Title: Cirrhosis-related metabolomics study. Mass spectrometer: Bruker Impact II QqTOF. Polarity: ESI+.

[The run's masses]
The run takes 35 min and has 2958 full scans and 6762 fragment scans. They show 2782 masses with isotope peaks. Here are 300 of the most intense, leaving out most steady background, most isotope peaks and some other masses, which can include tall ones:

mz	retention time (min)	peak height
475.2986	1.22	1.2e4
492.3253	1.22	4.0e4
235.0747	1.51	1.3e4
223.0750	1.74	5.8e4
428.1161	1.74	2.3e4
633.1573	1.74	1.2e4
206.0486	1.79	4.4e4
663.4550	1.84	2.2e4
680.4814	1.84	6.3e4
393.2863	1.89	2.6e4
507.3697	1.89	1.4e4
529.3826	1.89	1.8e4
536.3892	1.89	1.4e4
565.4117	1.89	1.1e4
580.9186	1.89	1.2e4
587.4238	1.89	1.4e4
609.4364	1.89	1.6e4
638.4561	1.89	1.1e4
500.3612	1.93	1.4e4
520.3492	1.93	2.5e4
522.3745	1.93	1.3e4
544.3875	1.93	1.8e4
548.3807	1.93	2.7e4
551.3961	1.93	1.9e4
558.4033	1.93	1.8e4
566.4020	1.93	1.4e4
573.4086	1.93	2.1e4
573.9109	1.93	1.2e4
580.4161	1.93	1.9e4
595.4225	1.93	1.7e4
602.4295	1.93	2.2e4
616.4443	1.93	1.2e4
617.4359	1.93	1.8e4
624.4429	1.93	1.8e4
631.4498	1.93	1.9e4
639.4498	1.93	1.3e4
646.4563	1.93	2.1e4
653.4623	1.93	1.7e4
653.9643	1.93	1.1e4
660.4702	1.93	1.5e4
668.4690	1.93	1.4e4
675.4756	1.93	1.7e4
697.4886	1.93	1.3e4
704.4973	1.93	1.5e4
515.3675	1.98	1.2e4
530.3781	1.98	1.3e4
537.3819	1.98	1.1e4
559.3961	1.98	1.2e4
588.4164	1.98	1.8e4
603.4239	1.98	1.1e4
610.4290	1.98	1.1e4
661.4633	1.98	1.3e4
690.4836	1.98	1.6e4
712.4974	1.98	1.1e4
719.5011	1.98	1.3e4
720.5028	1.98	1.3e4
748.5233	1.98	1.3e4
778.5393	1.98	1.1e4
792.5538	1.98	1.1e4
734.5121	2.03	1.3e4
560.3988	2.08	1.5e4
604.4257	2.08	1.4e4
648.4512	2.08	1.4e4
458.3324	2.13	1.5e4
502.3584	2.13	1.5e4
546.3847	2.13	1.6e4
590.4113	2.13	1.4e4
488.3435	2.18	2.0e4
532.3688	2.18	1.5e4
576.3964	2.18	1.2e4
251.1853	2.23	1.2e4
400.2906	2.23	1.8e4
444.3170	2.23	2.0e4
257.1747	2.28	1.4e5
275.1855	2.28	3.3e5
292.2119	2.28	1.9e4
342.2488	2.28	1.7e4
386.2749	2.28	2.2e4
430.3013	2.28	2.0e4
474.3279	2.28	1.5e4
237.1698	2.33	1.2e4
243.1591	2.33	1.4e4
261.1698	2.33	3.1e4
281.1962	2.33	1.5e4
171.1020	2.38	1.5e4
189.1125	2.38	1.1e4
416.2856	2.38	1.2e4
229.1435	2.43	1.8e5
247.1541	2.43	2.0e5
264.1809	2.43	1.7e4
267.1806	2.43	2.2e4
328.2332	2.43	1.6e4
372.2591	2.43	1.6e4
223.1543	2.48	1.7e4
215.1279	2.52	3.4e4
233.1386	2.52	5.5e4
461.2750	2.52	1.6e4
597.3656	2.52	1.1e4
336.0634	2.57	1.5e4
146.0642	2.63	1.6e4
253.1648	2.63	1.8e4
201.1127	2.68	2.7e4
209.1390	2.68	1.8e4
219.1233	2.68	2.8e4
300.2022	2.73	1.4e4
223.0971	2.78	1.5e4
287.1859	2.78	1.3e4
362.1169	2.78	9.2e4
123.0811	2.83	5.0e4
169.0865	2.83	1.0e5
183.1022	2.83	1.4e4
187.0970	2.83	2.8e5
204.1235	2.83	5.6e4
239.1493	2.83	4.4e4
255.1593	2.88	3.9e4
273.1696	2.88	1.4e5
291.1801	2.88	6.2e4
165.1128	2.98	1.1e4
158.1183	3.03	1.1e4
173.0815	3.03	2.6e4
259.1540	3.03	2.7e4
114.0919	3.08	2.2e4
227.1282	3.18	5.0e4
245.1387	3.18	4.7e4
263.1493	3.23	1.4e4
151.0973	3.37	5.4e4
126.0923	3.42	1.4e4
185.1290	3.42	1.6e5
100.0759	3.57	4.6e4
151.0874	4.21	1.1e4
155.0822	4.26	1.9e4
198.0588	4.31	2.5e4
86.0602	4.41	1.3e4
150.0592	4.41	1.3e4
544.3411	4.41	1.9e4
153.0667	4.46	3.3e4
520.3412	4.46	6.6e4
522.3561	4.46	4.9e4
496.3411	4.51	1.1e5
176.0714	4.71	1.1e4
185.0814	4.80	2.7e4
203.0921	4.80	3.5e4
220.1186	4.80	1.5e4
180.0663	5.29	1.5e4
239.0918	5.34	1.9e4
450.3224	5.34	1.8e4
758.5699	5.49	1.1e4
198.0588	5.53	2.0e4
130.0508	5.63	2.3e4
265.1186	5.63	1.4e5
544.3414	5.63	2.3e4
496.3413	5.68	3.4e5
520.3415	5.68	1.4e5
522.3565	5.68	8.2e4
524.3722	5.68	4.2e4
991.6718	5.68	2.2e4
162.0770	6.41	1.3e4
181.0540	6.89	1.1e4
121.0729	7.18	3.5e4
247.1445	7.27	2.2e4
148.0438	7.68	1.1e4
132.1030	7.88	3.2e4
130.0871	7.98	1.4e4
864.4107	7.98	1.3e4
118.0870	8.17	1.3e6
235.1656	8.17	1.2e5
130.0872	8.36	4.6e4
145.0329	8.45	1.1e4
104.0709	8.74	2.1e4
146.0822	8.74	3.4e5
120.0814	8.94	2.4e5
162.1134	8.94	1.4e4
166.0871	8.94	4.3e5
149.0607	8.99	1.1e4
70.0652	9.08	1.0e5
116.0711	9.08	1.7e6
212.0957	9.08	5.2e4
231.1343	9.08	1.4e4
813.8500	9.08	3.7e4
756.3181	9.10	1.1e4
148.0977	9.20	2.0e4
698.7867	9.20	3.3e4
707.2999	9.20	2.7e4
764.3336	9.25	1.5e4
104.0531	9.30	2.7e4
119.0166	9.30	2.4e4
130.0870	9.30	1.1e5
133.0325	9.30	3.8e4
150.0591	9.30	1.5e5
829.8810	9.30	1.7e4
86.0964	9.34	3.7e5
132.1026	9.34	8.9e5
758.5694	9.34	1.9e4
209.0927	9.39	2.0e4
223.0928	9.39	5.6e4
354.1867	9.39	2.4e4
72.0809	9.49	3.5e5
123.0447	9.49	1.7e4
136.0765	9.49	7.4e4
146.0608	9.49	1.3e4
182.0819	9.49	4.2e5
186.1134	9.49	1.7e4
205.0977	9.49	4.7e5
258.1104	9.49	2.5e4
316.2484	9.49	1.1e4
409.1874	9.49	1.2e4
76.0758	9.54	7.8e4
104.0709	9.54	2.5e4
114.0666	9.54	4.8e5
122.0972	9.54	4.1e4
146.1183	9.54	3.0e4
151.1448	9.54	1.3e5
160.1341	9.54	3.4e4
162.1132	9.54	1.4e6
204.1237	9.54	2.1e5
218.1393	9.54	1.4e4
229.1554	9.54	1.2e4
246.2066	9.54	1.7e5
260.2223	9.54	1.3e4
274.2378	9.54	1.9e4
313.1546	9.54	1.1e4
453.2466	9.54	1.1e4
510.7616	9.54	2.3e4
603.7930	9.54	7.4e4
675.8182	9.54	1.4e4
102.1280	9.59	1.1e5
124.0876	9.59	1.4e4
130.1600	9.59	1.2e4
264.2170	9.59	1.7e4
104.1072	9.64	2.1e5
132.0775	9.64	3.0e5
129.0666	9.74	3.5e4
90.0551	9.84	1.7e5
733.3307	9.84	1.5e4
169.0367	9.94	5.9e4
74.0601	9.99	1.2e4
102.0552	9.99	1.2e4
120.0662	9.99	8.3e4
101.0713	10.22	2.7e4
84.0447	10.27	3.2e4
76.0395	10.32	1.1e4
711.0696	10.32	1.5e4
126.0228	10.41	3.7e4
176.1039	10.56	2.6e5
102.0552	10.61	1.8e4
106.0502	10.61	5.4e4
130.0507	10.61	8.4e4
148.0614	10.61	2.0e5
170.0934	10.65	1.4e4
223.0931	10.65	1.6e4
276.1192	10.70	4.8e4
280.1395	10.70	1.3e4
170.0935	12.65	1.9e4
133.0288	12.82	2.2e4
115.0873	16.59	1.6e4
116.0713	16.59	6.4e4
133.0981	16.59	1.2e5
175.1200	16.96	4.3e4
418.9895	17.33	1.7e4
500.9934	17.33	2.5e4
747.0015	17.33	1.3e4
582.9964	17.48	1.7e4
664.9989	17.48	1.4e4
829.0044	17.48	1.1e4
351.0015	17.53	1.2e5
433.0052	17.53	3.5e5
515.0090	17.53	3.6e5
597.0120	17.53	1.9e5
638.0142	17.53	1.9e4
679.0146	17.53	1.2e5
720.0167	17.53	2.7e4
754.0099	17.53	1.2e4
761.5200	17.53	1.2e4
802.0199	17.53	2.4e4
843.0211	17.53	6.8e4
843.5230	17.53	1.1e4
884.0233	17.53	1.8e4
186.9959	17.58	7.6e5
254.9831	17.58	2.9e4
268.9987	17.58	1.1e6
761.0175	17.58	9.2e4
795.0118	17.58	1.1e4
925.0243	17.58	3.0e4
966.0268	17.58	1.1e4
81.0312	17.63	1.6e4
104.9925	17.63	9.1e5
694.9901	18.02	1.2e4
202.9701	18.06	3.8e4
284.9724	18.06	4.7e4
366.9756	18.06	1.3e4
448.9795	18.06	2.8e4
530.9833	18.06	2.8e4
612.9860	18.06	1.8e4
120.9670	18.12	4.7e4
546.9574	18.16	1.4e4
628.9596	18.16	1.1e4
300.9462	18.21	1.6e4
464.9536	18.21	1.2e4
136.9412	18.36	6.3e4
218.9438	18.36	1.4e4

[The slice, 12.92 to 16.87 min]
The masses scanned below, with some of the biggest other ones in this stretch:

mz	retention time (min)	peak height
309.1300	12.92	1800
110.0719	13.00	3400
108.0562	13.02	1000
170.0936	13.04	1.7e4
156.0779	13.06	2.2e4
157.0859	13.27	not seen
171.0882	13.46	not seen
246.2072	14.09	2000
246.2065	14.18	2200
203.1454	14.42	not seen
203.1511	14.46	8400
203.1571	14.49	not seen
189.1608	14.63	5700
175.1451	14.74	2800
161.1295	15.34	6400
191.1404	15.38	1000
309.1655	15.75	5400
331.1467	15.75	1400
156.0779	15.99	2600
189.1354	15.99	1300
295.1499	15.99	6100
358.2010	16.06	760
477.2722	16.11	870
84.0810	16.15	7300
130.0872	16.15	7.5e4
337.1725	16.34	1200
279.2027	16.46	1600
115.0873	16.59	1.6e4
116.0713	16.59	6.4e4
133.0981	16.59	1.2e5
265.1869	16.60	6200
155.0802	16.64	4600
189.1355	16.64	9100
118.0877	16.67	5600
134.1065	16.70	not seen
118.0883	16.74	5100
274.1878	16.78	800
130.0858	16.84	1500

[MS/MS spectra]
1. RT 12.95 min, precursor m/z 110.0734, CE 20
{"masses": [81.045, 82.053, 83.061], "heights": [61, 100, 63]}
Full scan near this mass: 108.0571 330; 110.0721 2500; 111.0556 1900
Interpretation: C5H8N3+; most likely C5H7N3 as [M+H]+. No structure assigned. (p = 0.85)

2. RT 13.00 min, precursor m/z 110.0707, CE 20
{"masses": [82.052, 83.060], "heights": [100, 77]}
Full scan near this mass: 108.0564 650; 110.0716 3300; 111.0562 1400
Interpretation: Mass differences fit HCN to 83.060. C5H8N3+; most likely C5H7N3 as [M+H]+. No structure assigned. A better scan would help confirm this. (p = 0.91)

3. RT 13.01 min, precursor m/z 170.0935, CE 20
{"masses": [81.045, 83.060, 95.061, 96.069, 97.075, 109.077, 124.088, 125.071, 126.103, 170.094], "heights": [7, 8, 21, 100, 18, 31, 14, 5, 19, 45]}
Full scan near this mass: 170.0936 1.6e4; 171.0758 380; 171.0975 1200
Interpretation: Mass differences fit CO2 to 126.103, CH2O2 to 124.088, C2H5NO2 to 95.061. Tentatively 3-methylhistidine, Cn1cncc1CC(N)C(=O)O (C7H11N3O2, [M+H]+). (p = 0.58).
Ranked candidates for C7H11N3O2 [M+H]+:
- 58% 3-methylhistidine, Cn1cncc1CC(N)C(=O)O
- 19% 1-Methyl-L-histidine, Cn1cnc(CC(N)C(=O)O)c1
- 23% none of these

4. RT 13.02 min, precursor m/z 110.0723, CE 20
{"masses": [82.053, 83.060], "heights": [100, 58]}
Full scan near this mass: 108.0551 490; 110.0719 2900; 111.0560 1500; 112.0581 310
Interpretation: Ion formula probably C5H8N3+. Possibly formed in the source. (p = 0.69)

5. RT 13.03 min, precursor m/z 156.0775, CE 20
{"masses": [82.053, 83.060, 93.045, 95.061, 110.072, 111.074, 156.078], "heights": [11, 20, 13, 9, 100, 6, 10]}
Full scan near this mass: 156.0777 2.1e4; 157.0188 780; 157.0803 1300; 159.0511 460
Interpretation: Neutral formula C6H9N3O2 ([M+H]+); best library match histidine, SMILES NC(Cc1cnc[nH]1)C(=O)O. Stereochemistry is not determined.

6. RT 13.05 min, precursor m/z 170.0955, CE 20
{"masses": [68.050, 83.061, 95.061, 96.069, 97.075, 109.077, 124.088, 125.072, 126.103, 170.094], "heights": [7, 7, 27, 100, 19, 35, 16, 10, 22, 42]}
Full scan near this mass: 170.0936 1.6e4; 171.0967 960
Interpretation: C7H12N3O2+; most likely C7H11N3O2 as [M+H]+. No structure assigned. (p = 0.90).
Ranked candidates for C7H11N3O2 [M+H]+:
- 30% 1-Methyl-L-histidine, Cn1cnc(CC(N)C(=O)O)c1
- 12% 3-methylhistidine, Cn1cncc1CC(N)C(=O)O
- 58% none of these

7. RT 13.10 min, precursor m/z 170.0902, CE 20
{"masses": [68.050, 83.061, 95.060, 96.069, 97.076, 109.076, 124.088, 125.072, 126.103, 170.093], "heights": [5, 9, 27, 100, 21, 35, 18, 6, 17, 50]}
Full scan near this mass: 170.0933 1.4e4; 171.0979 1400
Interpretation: C7H12N3O2+; most likely C7H11N3O2 as [M+H]+. No structure assigned. (p = 0.90).
Ranked candidates for C7H11N3O2 [M+H]+:
- 30% 1-Methyl-L-histidine, Cn1cnc(CC(N)C(=O)O)c1
- 12% 3-methylhistidine, Cn1cncc1CC(N)C(=O)O
- 58% none of these

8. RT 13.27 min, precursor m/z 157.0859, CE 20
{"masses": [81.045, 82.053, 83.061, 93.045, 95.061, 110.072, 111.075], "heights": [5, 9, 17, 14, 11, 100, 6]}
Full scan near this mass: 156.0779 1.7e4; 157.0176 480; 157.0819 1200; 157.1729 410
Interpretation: Tentative formulas, best first: C8H13O3+, score 0.11. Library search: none.

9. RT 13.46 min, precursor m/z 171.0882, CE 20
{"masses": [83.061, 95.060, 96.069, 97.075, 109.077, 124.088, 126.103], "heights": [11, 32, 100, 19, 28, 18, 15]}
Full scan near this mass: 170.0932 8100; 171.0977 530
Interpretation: Composition C6H11N4O2+; not identified further. (p = 0.98)

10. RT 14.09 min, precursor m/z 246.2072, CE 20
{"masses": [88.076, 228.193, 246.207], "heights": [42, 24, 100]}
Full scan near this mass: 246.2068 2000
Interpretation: Composition C13H28NO3+; not identified further. (p = 0.95).
Ranked candidates for C13H27NO3 [M+H]+:
- 12% N,N-bis(2-hydroxyethyl)nonanamide, CCCCCCCCC(=O)N(CCO)CCO
- 88% none of these

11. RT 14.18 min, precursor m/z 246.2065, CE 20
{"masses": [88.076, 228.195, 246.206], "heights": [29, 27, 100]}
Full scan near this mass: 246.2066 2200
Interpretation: Mass differences fit H2O to 228.195. Composition C13H28NO3+; not identified further. (p = 0.95).
Ranked candidates for C13H27NO3 [M+H]+:
- 12% N,N-bis(2-hydroxyethyl)nonanamide, CCCCCCCCC(=O)N(CCO)CCO
- 88% none of these

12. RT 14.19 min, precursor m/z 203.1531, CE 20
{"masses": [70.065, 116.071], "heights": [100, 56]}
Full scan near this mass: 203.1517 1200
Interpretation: Composition C8H19N4O2+; not identified further. A better scan would help confirm this. (p = 0.98).
Ranked candidates for C8H18N4O2 [M+H]+:
- 13% Arginine ethyl ester, CCOC(=O)C(N)CCCNC(=N)N
- 9% Symmetric dimethylarginine, CN=C(NC)NCCCC(N)C(=O)O
- 7% N,N-dimethylarginine, [H]N=C(NCCCC(N)C(=O)O)N(C)C
- 71% none of these

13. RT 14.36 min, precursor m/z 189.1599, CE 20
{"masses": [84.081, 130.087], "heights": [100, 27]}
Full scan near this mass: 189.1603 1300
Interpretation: Mass differences fit C3H9N to 130.087. Composition C9H21N2O2+; not identified further. (p = 1.00)

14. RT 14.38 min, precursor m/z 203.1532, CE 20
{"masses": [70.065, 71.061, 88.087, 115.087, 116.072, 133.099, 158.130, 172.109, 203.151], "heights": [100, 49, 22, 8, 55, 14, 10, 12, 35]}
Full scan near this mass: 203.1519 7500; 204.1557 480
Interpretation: Composition C8H19N4O2+; not identified further. (p = 0.92).
Ranked candidates for C8H18N4O2 [M+H]+:
- 16% Symmetric dimethylarginine, CN=C(NC)NCCCC(N)C(=O)O
- 4% N,N-dimethylarginine, [H]N=C(NCCCC(N)C(=O)O)N(C)C
- 80% none of these

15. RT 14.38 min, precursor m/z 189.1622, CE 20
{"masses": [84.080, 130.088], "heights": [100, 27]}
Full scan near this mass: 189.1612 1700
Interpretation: Mass differences fit C3H9N to 130.088. Composition C9H21N2O2+; not identified further. A better scan would help confirm this. (p = 0.98)

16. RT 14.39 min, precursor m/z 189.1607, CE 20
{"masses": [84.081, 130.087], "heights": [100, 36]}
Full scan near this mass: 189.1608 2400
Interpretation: Mass differences fit C3H9N to 130.087. Composition C9H21N2O2+; not identified further. (p = 1.00)

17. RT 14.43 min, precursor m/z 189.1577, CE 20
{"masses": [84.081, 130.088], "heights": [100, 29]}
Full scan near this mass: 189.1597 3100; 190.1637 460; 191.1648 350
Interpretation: Composition C9H21N2O2+; not identified further. (p = 1.00)

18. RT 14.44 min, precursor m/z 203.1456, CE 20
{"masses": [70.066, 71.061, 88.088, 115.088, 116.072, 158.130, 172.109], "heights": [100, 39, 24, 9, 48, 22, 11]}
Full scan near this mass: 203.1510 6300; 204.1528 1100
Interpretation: Formula: undetermined. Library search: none.

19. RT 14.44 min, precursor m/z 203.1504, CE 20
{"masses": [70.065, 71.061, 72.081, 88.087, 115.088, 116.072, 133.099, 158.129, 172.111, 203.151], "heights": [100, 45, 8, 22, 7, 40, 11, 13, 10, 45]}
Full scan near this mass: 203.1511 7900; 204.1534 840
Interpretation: C8H18N4O2, seen as [M+H]+. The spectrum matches Symmetric dimethylarginine, CN=C(NC)NCCCC(N)C(=O)O (MSI level 2).

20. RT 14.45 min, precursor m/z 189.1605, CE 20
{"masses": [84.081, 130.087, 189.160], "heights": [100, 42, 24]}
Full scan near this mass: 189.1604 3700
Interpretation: Mass differences fit C3H9N to 130.087. Composition C9H21N2O2+; not identified further. (p = 1.00)

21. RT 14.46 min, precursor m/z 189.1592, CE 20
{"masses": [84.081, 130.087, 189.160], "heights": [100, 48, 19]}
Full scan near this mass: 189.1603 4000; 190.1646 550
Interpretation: Mass differences fit C3H9N to 130.087. Composition C9H21N2O2+; not identified further. (p = 1.00)

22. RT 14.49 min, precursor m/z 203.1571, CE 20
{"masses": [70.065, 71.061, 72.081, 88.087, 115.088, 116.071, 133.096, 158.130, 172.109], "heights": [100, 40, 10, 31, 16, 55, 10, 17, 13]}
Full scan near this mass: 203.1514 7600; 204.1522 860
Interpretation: Low-mass fragments fit 72.081 C4H10N+, 71.061 C3H7N2+, 70.065 C4H8N+. Commonly read as 70.065 (proline immonium), though other structures fit. Formula: undetermined. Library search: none.

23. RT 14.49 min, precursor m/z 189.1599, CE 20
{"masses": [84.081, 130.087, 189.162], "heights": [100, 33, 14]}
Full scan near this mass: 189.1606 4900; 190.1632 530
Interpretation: Mass differences fit C3H9N to 130.087. Composition C9H21N2O2+; not identified further. (p = 1.00)

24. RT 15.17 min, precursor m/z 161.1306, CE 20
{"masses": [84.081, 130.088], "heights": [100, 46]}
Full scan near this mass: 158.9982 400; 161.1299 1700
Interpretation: Mass differences fit CH5N to 130.088. Composition C7H17N2O2+; not identified further. (p = 0.98) Likely class: Carboxylic acids and derivatives. A better scan would help confirm this.

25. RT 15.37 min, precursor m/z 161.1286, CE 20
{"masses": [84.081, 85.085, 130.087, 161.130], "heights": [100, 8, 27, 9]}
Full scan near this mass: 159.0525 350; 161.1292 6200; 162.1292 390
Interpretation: Composition C7H17N2O2+; not identified further. (p = 1.00)

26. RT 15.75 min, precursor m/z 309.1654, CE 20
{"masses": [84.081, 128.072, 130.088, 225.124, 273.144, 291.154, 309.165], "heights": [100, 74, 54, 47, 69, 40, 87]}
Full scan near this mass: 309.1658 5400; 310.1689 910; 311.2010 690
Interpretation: Mass differences fit H2O to 291.154, 2 H2O to 273.144. Composition C12H25N2O7+; not identified further. A better scan would help confirm this. (p = 0.98).
Ranked candidates for C12H24N2O7 [M+H]+:
- 27% fructosyl-lysine, NC(CCCCNCC(=O)C(O)C(O)C(O)CO)C(=O)O
- 73% none of these

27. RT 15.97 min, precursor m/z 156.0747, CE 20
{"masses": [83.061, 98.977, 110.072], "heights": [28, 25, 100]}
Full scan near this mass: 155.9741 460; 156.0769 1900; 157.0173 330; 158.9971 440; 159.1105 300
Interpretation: Tentatively histidine, NC(Cc1c[nH]cn1)C(=O)O (C6H9N3O2, [M+H]+). (p = 0.69).
Ranked candidates for C6H9N3O2 [M+H]+:
- 69% histidine, NC(Cc1c[nH]cn1)C(=O)O
- 31% none of these

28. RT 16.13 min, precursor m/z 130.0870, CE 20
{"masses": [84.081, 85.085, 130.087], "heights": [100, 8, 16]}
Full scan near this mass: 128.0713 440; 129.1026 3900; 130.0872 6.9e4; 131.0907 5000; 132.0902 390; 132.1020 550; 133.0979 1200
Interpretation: C6H12NO2+; most likely C6H11NO2 as [M+H]+. No structure assigned. (p = 0.97)

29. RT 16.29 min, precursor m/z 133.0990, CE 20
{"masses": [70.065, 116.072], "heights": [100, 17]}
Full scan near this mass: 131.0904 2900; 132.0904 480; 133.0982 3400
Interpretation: Mass differences fit NH3 to 116.072. Tentatively Ornithine, NCCCC(N)C(=O)O (C5H12N2O2, [M+H]+). (p = 0.67).
Ranked candidates for C5H12N2O2 [M+H]+:
- 67% Ornithine, NCCCC(N)C(=O)O
- 33% none of these

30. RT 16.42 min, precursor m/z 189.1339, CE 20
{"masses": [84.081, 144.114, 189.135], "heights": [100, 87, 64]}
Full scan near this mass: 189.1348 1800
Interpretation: Mass differences fit CH3NO to 144.114. Composition C7H17N4O2+; not identified further. (p = 0.95)

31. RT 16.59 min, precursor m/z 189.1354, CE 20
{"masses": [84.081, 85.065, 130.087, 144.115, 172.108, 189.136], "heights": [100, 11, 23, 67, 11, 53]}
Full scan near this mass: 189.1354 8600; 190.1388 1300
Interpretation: Composition C7H17N4O2+; not identified further. (p = 1.00)

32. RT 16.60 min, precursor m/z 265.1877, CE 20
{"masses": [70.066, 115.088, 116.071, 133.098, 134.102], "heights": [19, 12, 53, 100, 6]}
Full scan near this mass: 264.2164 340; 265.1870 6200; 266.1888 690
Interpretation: This mass peaks at the same time as that of scan 29, and together they fit one molecule, C5H12N2O2, as [M+H]+ there and [2M+H]+ here. The ion is then C10H25N4O4+.

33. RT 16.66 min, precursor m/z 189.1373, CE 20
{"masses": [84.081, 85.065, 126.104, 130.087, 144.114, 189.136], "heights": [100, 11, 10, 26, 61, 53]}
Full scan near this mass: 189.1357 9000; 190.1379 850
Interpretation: Composition C7H17N4O2+; not identified further. (p = 1.00)

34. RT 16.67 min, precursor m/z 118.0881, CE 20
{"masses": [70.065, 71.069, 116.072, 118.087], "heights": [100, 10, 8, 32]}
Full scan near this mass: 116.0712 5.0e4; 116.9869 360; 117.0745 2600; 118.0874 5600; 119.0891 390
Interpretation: Composition C5H12NO2+; not identified further. (p = 0.96)

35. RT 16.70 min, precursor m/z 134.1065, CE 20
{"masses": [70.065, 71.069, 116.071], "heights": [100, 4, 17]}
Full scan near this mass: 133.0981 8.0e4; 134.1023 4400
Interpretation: Formula: undetermined. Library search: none.

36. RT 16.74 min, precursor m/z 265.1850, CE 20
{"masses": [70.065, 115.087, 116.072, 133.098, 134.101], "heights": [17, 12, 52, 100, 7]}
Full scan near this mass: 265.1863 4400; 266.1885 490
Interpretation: This mass peaks at the same time as that of scan 29, and the two masses fit one molecule, C5H12N2O2, as [M+H]+ there and [2M+H]+ here. That would make the ion C10H25N4O4+.

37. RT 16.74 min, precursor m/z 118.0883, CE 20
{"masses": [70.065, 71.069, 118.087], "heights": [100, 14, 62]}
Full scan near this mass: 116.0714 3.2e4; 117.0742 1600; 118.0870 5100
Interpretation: Composition C5H12NO2+; not identified further. (p = 0.96)

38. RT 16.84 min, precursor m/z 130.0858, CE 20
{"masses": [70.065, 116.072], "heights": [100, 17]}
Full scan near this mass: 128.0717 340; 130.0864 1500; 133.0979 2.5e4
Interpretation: Mass differences fit C2H4O2 to 70.065. C6H12NO2+; most likely C6H11NO2 as [M+H]+. No structure assigned. (p = 0.92)

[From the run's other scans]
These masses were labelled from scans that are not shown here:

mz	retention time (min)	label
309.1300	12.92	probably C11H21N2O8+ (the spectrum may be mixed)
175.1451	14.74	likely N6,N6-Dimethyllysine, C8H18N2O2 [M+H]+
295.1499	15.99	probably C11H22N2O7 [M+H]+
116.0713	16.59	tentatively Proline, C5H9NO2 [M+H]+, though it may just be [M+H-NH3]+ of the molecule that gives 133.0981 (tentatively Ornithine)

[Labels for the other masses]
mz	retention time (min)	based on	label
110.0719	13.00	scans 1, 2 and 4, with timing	C5H8N3+, probably an in-source fragment of the molecule that gives 156.0779 (putatively histidine)
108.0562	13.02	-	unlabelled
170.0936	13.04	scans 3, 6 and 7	tentatively 3-methylhistidine, C7H11N3O2 [M+H]+
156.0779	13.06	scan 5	putatively histidine, C6H9N3O2 [M+H]+
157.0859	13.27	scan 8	unlabelled
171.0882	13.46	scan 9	C6H11N4O2+ (not in the survey scan, so doubtful)
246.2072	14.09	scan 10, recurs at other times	C13H28NO3+ (perhaps background, or a peak's tail)
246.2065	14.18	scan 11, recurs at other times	C13H28NO3+ (perhaps background, or a peak's tail)
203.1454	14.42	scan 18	unlabelled
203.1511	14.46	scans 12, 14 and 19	putatively Symmetric dimethylarginine, C8H18N4O2 [M+H]+
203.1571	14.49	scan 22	unlabelled
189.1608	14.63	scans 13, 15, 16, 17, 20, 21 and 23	C9H21N2O2+
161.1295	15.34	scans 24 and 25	probably C7H17N2O2+
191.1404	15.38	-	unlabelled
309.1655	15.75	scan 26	probably C12H25N2O7+
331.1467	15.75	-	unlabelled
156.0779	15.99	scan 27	tentatively histidine, C6H9N3O2 [M+H]+
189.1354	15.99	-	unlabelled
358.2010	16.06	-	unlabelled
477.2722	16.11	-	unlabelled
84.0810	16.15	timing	probably an in-source fragment of the molecule that gives 130.0872 (C6H11NO2)
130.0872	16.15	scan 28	probably C6H11NO2 [M+H]+
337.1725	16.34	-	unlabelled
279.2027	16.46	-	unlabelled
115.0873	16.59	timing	probably [M+H-H2O]+ of the molecule that gives 133.0981 (tentatively Ornithine)
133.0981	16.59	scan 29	tentatively Ornithine, C5H12N2O2 [M+H]+
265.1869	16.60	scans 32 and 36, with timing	probably [2M+H]+ of the molecule that gives 133.0981 (tentatively Ornithine)
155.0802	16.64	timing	probably [M+Na]+ of the molecule that gives 133.0981 (tentatively Ornithine)
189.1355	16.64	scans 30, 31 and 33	C7H17N4O2+
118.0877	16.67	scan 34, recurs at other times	C5H12NO2+ (perhaps background, or a peak's tail)
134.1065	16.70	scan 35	unlabelled
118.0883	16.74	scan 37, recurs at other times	C5H12NO2+ (perhaps background, or a peak's tail)
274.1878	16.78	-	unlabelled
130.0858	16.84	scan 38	probably C6H11NO2 [M+H]+

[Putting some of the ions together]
- At 13.06 min, 2 masses probably come from one molecule, putatively histidine (C6H9N3O2): 156.0779 [M+H]+ and 110.0719 fragment.
- At 16.15 min, 2 masses probably come from one molecule, C6H11NO2: 130.0872 [M+H]+ and 84.0810 fragment.
- At 16.59 min, 4 masses probably come from one molecule, tentatively Ornithine (C5H12N2O2): 133.0981 [M+H]+, 155.0802 [M+Na]+, 115.0873 [M+H-H2O]+ and 265.1869 [2M+H]+.